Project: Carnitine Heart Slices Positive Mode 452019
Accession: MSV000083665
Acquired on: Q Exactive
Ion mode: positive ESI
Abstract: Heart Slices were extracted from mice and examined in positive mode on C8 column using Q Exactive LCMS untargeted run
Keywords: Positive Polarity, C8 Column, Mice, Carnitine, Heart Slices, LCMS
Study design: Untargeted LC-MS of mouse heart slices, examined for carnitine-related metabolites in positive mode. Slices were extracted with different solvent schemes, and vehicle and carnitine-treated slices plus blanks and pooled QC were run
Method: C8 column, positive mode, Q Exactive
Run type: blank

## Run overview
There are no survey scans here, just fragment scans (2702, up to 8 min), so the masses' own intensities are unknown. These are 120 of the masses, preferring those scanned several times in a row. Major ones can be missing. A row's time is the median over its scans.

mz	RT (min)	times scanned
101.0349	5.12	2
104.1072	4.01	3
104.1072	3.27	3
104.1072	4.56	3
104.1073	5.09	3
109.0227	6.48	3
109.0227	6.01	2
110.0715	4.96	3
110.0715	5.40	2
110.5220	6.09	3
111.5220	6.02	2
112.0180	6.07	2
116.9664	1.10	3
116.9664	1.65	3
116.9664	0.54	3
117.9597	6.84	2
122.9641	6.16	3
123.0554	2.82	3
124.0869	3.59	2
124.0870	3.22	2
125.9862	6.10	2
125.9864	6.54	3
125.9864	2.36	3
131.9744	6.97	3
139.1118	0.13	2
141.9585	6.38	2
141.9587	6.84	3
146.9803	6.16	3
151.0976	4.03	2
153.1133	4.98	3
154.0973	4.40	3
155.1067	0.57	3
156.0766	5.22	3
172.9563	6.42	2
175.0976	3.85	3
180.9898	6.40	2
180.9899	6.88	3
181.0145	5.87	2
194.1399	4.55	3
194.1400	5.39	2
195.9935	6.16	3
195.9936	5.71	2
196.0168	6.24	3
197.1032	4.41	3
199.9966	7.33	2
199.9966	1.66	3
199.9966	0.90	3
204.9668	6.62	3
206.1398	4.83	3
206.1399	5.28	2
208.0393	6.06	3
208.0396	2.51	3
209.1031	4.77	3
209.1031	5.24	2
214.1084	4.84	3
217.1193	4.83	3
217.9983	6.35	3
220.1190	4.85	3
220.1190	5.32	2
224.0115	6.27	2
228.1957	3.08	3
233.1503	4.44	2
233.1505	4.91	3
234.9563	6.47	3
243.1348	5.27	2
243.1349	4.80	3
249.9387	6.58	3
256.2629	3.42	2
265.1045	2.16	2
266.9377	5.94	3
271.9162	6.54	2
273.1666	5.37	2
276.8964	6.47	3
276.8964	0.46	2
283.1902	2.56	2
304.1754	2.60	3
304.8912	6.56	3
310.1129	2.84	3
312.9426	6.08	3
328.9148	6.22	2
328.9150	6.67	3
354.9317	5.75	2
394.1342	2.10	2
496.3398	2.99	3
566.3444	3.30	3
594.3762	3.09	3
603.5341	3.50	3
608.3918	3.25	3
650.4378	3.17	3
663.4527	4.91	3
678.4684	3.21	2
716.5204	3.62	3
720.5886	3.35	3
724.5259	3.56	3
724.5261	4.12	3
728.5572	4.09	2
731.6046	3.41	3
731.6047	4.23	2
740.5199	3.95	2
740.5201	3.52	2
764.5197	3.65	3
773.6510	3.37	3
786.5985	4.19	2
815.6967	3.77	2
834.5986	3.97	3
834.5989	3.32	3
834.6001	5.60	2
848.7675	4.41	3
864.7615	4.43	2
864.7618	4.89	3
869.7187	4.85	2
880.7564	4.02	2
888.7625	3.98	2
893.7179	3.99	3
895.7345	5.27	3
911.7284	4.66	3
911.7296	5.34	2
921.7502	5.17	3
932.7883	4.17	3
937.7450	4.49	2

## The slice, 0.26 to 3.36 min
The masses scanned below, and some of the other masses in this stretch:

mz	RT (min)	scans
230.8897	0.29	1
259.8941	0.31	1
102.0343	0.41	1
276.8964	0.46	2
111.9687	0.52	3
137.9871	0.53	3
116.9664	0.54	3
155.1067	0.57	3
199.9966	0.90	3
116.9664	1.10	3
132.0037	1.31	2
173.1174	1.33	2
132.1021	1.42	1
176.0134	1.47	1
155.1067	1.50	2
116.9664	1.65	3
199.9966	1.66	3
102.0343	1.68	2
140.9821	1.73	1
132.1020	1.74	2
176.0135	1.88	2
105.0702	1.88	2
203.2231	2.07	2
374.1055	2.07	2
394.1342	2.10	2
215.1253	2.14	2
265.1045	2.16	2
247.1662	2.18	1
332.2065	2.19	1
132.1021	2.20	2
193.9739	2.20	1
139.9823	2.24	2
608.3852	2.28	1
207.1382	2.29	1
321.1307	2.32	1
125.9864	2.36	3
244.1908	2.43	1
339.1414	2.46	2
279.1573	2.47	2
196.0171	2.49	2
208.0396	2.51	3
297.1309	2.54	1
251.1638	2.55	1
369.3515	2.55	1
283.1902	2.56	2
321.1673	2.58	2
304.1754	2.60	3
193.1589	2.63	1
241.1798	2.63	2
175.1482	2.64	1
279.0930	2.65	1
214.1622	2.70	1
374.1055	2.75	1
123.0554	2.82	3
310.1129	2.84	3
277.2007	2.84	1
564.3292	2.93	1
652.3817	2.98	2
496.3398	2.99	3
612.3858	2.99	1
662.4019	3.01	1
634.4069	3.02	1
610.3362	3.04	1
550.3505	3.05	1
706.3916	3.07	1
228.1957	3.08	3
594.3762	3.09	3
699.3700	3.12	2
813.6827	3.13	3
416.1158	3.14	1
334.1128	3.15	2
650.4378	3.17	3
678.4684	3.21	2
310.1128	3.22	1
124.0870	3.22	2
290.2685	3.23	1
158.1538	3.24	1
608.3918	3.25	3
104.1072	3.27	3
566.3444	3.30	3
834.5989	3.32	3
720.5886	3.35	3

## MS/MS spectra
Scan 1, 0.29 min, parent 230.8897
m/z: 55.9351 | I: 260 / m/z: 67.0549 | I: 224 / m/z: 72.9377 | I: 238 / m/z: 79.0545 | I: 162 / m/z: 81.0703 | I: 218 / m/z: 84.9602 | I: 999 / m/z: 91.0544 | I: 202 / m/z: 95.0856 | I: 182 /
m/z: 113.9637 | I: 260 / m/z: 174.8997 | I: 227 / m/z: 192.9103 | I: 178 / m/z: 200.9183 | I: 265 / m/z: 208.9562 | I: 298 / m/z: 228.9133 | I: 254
Reads as inorganic or metal-containing ion. (p = 0.80)

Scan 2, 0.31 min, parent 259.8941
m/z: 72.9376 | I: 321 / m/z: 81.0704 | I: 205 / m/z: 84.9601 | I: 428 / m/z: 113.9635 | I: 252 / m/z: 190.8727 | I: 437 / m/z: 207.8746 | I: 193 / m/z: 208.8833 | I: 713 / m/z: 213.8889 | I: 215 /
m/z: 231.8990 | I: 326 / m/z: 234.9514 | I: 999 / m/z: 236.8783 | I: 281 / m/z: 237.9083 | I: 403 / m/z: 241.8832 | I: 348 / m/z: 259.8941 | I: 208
Reads as inorganic or metal-containing ion. (p = 0.80)

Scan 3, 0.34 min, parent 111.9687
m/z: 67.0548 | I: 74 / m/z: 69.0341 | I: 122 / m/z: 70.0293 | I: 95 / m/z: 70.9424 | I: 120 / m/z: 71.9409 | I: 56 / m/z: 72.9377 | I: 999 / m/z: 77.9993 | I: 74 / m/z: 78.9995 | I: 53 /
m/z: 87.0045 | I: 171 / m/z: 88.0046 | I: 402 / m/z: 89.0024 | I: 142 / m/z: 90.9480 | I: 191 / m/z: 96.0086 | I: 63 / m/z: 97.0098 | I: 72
No confident formula. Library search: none.

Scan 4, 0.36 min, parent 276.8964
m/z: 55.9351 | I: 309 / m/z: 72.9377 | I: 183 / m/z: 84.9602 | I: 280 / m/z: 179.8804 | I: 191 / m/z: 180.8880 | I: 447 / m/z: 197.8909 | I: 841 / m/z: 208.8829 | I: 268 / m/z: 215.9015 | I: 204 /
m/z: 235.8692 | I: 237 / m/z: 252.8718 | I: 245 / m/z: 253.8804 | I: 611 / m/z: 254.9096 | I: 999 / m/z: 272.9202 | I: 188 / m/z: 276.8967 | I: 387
Reads as inorganic or metal-containing ion. (p = 0.80)

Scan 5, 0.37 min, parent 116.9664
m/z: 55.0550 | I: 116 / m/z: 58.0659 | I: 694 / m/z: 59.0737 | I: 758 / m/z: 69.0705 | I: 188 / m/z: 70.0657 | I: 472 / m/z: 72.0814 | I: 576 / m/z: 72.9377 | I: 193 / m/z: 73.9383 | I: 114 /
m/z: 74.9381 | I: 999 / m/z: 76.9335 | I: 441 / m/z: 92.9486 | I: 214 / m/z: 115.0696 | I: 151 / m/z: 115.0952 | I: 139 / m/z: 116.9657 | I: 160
No confident formula. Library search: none.

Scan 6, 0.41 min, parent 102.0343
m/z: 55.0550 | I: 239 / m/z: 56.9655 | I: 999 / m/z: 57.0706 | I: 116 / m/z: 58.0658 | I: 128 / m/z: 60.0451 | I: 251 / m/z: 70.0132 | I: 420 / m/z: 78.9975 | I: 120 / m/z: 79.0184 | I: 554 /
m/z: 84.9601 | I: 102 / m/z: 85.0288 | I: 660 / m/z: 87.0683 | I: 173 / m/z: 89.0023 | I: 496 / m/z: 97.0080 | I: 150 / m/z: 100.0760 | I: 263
No confident formula. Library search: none.

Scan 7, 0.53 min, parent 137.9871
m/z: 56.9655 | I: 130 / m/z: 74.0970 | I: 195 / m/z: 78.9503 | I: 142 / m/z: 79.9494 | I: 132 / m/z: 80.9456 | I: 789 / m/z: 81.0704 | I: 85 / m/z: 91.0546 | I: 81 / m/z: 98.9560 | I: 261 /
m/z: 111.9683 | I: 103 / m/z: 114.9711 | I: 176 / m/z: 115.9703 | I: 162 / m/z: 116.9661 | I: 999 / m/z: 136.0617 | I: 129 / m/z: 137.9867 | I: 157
Reads as inorganic or metal-containing ion. This scan alone may not settle the call. (p = 0.78)

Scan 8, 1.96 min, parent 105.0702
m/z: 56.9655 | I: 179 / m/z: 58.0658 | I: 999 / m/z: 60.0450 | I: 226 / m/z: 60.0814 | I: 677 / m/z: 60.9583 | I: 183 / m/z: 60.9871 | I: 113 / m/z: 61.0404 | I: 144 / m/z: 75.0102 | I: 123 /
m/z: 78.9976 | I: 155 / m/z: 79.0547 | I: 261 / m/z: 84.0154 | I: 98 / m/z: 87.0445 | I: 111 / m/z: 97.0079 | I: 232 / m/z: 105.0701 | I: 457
Composition C8H9+; not identified further. Possibly formed in the source.

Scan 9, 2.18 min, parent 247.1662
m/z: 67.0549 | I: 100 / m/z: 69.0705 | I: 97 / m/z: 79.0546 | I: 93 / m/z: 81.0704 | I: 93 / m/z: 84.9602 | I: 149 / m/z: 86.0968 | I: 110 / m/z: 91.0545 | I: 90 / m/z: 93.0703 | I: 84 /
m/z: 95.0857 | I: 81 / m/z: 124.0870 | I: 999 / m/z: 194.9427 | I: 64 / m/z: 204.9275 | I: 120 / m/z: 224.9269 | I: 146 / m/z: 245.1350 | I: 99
Ion formula probably C12H19N6+. This scan alone may not settle the call. (p = 0.87).
Fragment ions: 67.0549 C5H7+ loss of C7H12N6; 69.0705 C5H9+ loss of C7H10N6; 79.0546 C6H7+ loss of C6H12N6; 81.0704 C6H9+ loss of C6H10N6; 86.0968 C5H12N+ loss of C7H7N5; 91.0545 C7H7+ loss of C5H12N6; 93.0703 C7H9+ loss of C5H10N6; 95.0857 C7H11+ loss of C5H8N6; 124.0870 C6H10N3+ loss of C6H9N3

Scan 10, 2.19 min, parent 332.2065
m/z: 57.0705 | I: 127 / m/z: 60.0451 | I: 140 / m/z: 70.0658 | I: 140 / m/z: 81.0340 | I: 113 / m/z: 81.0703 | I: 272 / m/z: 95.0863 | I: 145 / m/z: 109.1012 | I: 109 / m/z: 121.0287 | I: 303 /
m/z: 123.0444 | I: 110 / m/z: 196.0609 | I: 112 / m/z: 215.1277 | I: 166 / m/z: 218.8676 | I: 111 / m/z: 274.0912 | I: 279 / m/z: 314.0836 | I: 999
Ion formula probably C16H30NO6+. This spectrum alone may not be enough to confirm it. (p = 0.64).
Fragment ions: 57.0705 C4H9+; 60.0451 C2H6NO+; 70.0658 C4H8N+; 81.0340 C5H5O+; 81.0703 C6H9+; 95.0863 C7H11+; 109.1012 C8H13+; 121.0287 C7H5O2+; 123.0444 C7H7O2+; 215.1277 C11H19O4+ loss of C5H11NO2

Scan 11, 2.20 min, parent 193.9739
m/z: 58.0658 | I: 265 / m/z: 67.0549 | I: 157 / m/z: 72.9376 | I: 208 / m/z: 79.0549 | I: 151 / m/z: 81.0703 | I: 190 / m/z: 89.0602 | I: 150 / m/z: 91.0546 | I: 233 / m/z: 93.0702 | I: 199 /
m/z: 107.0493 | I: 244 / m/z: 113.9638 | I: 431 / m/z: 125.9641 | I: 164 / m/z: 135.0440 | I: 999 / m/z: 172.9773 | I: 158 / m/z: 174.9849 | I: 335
No confident formula. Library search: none.

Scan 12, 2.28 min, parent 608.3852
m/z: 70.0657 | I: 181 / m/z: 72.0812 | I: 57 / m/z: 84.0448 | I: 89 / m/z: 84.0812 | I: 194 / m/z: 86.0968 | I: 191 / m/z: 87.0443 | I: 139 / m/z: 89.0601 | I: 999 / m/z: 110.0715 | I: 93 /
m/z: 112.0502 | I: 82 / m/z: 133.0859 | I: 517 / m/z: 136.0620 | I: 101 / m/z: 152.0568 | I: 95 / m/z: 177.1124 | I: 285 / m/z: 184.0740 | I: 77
[M+NH4]+ of C26H54O14, probably HO-PEG13-OH, OCCOCCOCCOCCOCCOCCOCCOCCOCCOCCOCCOCCOCCO. (p = 0.83).
Fragment ions: 87.0443 C4H7O2+; 89.0601 C4H9O2+; 133.0859 C6H13O3+; 177.1124 C8H17O4+
Candidates for C26H54O14 [M+NH4]+, with the chance of each: HO-PEG13-OH, OCCOCCOCCOCCOCCOCCOCCOCCOCCOCCOCCOCCOCCO (0.83); other (0.17)

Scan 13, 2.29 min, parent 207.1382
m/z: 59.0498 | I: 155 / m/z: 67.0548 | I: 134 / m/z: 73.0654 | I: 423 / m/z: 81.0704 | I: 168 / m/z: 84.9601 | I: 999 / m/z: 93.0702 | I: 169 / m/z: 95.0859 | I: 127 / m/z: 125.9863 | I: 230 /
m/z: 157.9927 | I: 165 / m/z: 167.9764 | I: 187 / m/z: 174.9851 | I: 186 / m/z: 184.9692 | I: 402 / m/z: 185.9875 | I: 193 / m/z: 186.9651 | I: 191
Ion formula probably C13H19O2+. Much of the strong signal is not assigned to this ion.

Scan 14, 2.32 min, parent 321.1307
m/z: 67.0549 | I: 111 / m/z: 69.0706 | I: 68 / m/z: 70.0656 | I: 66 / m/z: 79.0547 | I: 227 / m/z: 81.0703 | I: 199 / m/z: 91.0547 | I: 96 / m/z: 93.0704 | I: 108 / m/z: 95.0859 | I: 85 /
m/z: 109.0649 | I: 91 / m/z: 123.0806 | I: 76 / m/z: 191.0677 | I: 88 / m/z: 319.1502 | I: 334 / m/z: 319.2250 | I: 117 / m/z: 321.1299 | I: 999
Low-mass fragments fit 95.0859 C7H11+, 93.0704 C7H9+, 91.0547 C7H7+, 81.0703 C6H9+, 79.0547 C6H7+, 70.0656 C4H8N+, 69.0706 C5H9+, 67.0549 C5H7+. Possible markers: 91.0547 (benzyl or tropylium), 70.0656 (proline immonium). No confident formula. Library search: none.

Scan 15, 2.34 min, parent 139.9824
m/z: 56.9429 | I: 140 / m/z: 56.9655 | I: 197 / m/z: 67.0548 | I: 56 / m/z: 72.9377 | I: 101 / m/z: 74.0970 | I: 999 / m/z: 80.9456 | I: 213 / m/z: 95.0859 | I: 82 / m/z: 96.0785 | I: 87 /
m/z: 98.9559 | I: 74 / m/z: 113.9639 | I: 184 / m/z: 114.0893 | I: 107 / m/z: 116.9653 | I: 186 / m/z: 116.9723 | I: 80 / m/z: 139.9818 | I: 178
Reads as inorganic or metal-containing ion. (p = 0.80)

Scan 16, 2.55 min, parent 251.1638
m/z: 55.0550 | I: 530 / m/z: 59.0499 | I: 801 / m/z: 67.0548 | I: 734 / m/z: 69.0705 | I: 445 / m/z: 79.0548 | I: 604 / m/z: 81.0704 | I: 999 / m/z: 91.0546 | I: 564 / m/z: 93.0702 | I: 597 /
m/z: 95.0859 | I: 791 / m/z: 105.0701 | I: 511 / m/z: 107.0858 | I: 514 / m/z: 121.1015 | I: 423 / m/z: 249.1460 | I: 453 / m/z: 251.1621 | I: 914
Level 3: C15H22O3 | [M+H]+ | C=C(C(=O)O)C1CCC2(C)CCCC(=C)C2C1O or isomer Ambiguous: 8-hydroxy-11-(hydroxymethyl)-1,5,11-trimethyltricyclo[6.2.1.02,6]undec-2-en-9-one (CC1CC=C2C1CC1(O)C(=O)CC2(C)C1(C)CO) fits too.
Fragment ions: 55.0550 C4H7+ loss of C11H16O3; 67.0548 C5H7+ loss of C10H16O3; 69.0705 C5H9+ loss of C10H14O3; 79.0548 C6H7+ loss of C9H16O3; 81.0704 C6H9+ loss of C9H14O3; 91.0546 C7H7+ loss of C8H16O3; 93.0702 C7H9+ loss of C8H14O3; 95.0859 C7H11+ loss of C8H12O3; 105.0701 C8H9+ loss of C7H14O3; 107.0858 C8H11+ loss of C7H12O3; 121.1015 C9H13+ loss of C6H10O3; 251.1621 C15H23O3+ (precursor)

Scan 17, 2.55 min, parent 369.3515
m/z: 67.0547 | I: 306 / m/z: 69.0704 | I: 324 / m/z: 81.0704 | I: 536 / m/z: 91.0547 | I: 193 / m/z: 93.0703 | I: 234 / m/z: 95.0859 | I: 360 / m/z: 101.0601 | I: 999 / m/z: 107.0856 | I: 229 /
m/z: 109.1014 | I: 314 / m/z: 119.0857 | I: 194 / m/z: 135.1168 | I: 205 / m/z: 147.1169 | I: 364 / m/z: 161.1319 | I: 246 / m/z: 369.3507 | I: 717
Composition C27H45+; not identified further. (p = 1.00).
Fragment ions: 67.0547 C5H7+; 69.0704 C5H9+; 81.0704 C6H9+; 91.0547 C7H7+; 93.0703 C7H9+; 95.0859 C7H11+; 107.0856 C8H11+; 109.1014 C8H13+; 119.0857 C9H11+; 135.1168 C10H15+; 147.1169 C11H15+; 161.1319 C12H17+; 369.3507 C27H45+ (precursor)
Candidates, with the chance of each: Cholestan-3-One, CC(C)CCCC(C)C1CCC2C3CCC4CC(=O)CCC4(C)C3CCC12C as [M+H-H2O]+ (0.18); 5-beta-cholestan-3-beta,6-beta-diol, CC(C)CCCC(C)C1CCC2C3CC(O)C4CC(O)CCC4(C)C3CCC12C as [M+H-2H2O]+ (0.07); 5beta-cholestane-3alpha,7alpha-diol, CC(C)CCCC(C)C1CCC2C3C(O)CC4CC(O)CCC4(C)C3CCC12C as [M+H-2H2O]+ (0.06); 5alpha-Hydroxycholesterol, CC(C)CCCC(C)C1CCC2C3CCC4(O)CC(O)CCC4(C)C3CCC12C as [M+H-2H2O]+ (0.06); CC(C)CCCC(C)C1CCC2C3CCC4CC(O)CC(O)C4(C)C3CCC12C as [M+H-2H2O]+ (0.05); other (0.58)

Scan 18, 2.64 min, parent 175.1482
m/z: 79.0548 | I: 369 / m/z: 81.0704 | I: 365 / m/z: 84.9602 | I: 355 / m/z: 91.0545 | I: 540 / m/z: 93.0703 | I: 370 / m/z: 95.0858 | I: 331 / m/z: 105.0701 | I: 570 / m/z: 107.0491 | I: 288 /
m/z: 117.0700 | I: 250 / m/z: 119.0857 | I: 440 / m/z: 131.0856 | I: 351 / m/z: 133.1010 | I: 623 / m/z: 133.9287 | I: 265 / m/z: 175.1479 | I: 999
Mass differences fit C3H6 to 133.1010, C4H8 to 119.0857. Low-mass fragments fit 133.1010 C10H13+, 131.0856 C10H11+, 119.0857 C9H11+, 117.0700 C9H9+, 105.0701 C8H9+, 95.0858 C7H11+, 93.0703 C7H9+, 91.0545 C7H7+, 81.0704 C6H9+, 79.0548 C6H7+. Possible markers: 91.0545 (benzyl or tropylium). No confident formula. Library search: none.

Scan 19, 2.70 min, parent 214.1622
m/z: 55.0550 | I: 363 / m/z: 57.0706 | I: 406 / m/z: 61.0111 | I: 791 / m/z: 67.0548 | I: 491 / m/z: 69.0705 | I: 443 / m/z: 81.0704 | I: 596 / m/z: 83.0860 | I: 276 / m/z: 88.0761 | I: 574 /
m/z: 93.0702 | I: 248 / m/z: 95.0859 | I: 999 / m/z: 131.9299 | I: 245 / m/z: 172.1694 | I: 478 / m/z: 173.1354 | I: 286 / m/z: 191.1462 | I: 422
Ion formula probably C12H24NS+. (p = 0.81).
Fragment ions: 55.0550 C4H7+ loss of C8H17NS; 57.0706 C4H9+ loss of C8H15NS; 61.0111 C2H5S+ loss of C10H19N; 67.0548 C5H7+ loss of C7H17NS; 69.0705 C5H9+ loss of C7H15NS; 81.0704 C6H9+ loss of C6H15NS; 83.0860 C6H11+ loss of C6H13NS; 93.0702 C7H9+; 95.0859 C7H11+ loss of C5H13NS; 173.1354 C10H21S+ loss of C2H3N

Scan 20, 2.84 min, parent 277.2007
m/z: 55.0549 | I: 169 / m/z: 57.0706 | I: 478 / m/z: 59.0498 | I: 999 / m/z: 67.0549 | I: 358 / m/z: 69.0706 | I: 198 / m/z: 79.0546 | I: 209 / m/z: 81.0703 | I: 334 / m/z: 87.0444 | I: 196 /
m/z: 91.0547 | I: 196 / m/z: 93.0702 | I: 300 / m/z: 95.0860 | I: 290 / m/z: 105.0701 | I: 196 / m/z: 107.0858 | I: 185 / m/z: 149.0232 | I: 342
Likely formula C14H28O5 ([M+H]+, ion C14H29O5+). (p = 0.79).
Fragment ions: 55.0549 C4H7+; 57.0706 C4H9+; 59.0498 C3H7O+; 67.0549 C5H7+; 69.0706 C5H9+; 79.0546 C6H7+; 81.0703 C6H9+; 87.0444 C4H7O2+ loss of C10H22O3; 91.0547 C7H7+; 93.0702 C7H9+; 95.0860 C7H11+; 105.0701 C8H9+; 107.0858 C8H11+

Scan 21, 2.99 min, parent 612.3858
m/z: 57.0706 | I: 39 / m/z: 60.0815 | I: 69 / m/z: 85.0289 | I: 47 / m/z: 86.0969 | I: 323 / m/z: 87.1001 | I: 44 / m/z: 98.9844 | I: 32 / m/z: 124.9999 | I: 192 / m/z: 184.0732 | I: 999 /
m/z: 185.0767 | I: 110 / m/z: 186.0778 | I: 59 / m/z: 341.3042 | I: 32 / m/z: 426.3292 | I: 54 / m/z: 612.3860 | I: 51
Likely formula C29H58NO10P ([M+H]+, ion C29H59NO10P+). (p = 0.74). Likely class: Glycerophospholipids.
Fragment ions: 60.0815 C3H10N+; 85.0289 C4H5O2+; 86.0969 C5H12N+; 124.9999 C2H6O4P+; 184.0732 C5H15NO4P+; 612.3860 C29H59NO10P+ (precursor)

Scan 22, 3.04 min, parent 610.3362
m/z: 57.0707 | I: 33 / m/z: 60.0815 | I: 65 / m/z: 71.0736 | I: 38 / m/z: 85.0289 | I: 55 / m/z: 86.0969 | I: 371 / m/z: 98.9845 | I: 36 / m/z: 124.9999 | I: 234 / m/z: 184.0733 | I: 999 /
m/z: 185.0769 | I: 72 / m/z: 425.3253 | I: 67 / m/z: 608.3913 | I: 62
A weak lead: PS 22:1;O, C28H52NO11P, [M+H]+. (p = 0.70).
Fragment ions: 60.0815 C3H10N+; 85.0289 C4H5O2+; 86.0969 C5H12N+; 124.9999 C2H6O4P+; 184.0733 C5H15NO4P+; 425.3253 C25H45O5+ loss of C3H8NO6P

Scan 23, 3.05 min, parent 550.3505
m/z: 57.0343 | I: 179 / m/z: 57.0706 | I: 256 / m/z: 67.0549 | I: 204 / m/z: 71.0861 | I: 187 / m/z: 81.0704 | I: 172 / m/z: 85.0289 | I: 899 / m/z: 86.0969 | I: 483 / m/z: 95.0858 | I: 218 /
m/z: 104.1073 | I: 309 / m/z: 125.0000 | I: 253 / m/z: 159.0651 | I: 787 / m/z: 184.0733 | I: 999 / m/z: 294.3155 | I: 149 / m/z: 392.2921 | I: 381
Ion formula probably C27H53NO8P+. (p = 0.69). Likely class: Glycerophospholipids.
Fragment ions: 57.0343 C3H5O+; 57.0706 C4H9+; 67.0549 C5H7+; 71.0861 C5H11+; 81.0704 C6H9+; 85.0289 C4H5O2+; 86.0969 C5H12N+; 95.0858 C7H11+; 104.1073 C5H14NO+; 125.0000 C2H6O4P+; 159.0651 C7H11O4+; 184.0733 C5H15NO4P+; 294.3155 C20H40N+; 392.2921 C20H43NO4P+ loss of C7H10O4

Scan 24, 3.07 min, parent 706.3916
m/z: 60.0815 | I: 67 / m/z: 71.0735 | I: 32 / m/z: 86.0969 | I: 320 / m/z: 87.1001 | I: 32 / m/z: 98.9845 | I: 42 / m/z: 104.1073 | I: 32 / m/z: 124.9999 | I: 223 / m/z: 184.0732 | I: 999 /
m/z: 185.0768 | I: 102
Likely formula C34H60NO12P ([M+H]+, ion C34H61NO12P+). (p = 0.77).
Fragment ions: 60.0815 C3H10N+; 86.0969 C5H12N+; 98.9845 H4O4P+; 124.9999 C2H6O4P+; 184.0732 C5H15NO4P+

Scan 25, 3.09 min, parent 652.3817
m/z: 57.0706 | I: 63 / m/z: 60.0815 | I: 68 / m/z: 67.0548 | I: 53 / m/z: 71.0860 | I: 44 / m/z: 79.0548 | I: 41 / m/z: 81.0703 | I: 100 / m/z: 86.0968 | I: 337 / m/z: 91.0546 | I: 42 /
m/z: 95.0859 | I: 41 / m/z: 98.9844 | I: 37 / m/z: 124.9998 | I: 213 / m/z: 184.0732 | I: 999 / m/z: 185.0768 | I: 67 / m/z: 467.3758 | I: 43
Ion formula probably C31H59NO11P+.
Fragment ions: 57.0706 C4H9+; 60.0815 C3H10N+; 67.0548 C5H7+; 71.0860 C5H11+; 79.0548 C6H7+; 81.0703 C6H9+; 86.0968 C5H12N+; 91.0546 C7H7+; 95.0859 C7H11+; 124.9998 C2H6O4P+; 184.0732 C5H15NO4P+; 467.3758 C28H51O5+ loss of C3H8NO6P

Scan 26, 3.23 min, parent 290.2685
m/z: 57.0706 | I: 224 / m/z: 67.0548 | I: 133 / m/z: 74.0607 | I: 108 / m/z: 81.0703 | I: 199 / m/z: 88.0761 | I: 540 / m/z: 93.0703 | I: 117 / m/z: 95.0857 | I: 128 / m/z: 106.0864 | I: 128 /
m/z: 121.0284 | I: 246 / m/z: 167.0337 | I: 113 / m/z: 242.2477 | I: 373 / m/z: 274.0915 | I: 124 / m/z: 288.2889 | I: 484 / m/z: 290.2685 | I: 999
Ion formula probably C16H36NO3+. (p = 0.69).
Fragment ions: 57.0706 C4H9+; 67.0548 C5H7+; 74.0607 C3H8NO+; 81.0703 C6H9+; 88.0761 C4H10NO+; 93.0703 C7H9+; 95.0857 C7H11+; 106.0864 C4H12NO2+ loss of C12H24O; 242.2477 C15H32NO+ loss of CH4O2; 290.2685 C16H36NO3+ (precursor)
Candidates for C16H32O3 [M+NH4]+, with the chance of each: 16-hydroxypalmitic acid, O=C(O)CCCCCCCCCCCCCCCO (0.26); hydroxyhexadecanoate, CCCCCCCCCCCCCCC(O)C(=O)O (0.05); other (0.69)

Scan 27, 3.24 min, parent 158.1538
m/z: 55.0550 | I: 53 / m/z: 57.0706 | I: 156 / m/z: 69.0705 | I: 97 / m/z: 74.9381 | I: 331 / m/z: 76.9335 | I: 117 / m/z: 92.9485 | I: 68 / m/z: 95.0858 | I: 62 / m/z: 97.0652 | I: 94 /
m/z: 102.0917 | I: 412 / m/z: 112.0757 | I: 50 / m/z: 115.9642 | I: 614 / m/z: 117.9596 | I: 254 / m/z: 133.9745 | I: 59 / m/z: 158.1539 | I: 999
Ion formula probably C9H20NO+. This spectrum alone may not be enough to confirm it.

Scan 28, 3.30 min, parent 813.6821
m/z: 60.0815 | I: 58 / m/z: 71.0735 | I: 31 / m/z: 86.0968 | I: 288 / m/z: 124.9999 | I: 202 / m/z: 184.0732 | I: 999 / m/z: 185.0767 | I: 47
Level 3: SM 42:2;O2 | C47H93N2O6P | [M+H]+.
Fragment ions: 60.0815 C3H10N+; 86.0968 C5H12N+; 124.9999 C2H6O4P+; 184.0732 C5H15NO4P+

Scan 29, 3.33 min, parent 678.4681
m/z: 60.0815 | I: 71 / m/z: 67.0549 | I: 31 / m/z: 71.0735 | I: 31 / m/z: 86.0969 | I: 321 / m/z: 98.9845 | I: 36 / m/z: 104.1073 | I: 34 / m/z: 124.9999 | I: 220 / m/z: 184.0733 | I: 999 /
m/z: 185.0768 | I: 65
Composition C35H69NO9P+; not identified further. (p = 0.98).
Fragment ions: 60.0815 C3H10N+; 86.0969 C5H12N+; 124.9999 C2H6O4P+; 184.0733 C5H15NO4P+

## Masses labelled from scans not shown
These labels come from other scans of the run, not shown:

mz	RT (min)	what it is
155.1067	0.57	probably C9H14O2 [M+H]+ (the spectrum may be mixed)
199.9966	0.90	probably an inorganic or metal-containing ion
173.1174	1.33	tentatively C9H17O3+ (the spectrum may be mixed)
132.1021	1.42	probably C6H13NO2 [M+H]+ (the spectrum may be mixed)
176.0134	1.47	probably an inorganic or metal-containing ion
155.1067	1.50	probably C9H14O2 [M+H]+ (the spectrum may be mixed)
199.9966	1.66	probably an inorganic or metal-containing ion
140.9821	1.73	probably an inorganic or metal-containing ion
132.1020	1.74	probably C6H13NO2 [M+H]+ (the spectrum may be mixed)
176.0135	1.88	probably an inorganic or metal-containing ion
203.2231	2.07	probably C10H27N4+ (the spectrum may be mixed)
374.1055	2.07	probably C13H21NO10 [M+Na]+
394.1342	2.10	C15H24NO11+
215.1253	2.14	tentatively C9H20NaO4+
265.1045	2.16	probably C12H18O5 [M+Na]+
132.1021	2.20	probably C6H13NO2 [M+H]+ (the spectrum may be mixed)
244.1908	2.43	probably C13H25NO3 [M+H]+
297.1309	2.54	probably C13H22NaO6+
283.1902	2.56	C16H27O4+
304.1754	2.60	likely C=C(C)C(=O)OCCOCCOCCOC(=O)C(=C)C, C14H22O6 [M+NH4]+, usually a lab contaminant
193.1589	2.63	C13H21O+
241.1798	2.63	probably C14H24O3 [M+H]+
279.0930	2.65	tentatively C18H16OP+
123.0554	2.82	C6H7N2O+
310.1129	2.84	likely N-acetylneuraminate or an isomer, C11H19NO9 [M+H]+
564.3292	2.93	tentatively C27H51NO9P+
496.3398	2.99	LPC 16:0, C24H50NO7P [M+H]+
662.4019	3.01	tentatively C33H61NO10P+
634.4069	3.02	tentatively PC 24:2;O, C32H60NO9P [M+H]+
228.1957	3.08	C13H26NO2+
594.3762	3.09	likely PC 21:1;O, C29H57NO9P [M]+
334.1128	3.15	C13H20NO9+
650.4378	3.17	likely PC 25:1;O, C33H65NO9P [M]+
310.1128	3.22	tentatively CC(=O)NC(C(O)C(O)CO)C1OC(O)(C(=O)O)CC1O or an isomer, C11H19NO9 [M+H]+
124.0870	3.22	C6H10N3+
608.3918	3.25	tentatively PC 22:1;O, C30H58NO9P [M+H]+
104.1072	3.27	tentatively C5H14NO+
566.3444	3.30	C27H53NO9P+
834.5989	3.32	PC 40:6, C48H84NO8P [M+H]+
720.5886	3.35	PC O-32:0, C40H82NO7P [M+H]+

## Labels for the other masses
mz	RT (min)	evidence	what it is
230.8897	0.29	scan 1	probably an inorganic or metal-containing ion
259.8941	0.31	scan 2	probably an inorganic or metal-containing ion
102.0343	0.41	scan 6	unlabelled
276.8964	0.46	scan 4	probably an inorganic or metal-containing ion
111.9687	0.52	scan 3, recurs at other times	unlabelled (perhaps background, or a peak's tail)
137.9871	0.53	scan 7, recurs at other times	probably an inorganic or metal-containing ion (perhaps background, or a peak's tail)
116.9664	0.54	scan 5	unlabelled
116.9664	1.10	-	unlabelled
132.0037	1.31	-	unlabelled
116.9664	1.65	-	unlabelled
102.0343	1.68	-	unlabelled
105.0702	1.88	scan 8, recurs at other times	probably C8H9+ (perhaps background, or a peak's tail)
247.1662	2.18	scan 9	tentatively C12H19N6+
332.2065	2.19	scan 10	tentatively C16H30NO6+
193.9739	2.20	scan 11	unlabelled
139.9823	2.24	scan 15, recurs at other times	probably an inorganic or metal-containing ion (perhaps background, or a peak's tail)
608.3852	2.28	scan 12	likely HO-PEG13-OH, C26H54O14 [M+NH4]+, usually a lab contaminant
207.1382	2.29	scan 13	tentatively C13H19O2+ (the spectrum may be mixed)
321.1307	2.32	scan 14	unlabelled
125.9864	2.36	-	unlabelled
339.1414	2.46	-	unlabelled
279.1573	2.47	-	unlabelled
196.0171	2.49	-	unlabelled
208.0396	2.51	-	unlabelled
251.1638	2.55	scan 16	tentatively C=C(C(=O)O)C1CCC2(C)CCCC(=C)C2C1O or an isomer, C15H22O3 [M+H]+
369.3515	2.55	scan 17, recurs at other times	C27H45+ (perhaps background, or a peak's tail)
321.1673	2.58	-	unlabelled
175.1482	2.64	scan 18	unlabelled
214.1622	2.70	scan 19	tentatively C12H24NS+
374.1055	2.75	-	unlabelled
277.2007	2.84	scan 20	probably C14H28O5 [M+H]+
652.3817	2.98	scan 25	tentatively C31H59NO11P+
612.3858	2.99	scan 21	probably C29H58NO10P [M+H]+
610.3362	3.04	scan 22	tentatively PS 22:1;O, C28H52NO11P [M+H]+
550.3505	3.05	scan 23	tentatively C27H53NO8P+
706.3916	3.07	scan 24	probably C34H60NO12P [M+H]+
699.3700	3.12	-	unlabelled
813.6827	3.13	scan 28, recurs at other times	SM 42:2;O2, C47H93N2O6P [M+H]+ (perhaps background, or a peak's tail)
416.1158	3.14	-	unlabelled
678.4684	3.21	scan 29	C35H69NO9P+
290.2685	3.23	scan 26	tentatively C16H36NO3+
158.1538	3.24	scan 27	tentatively C9H20NO+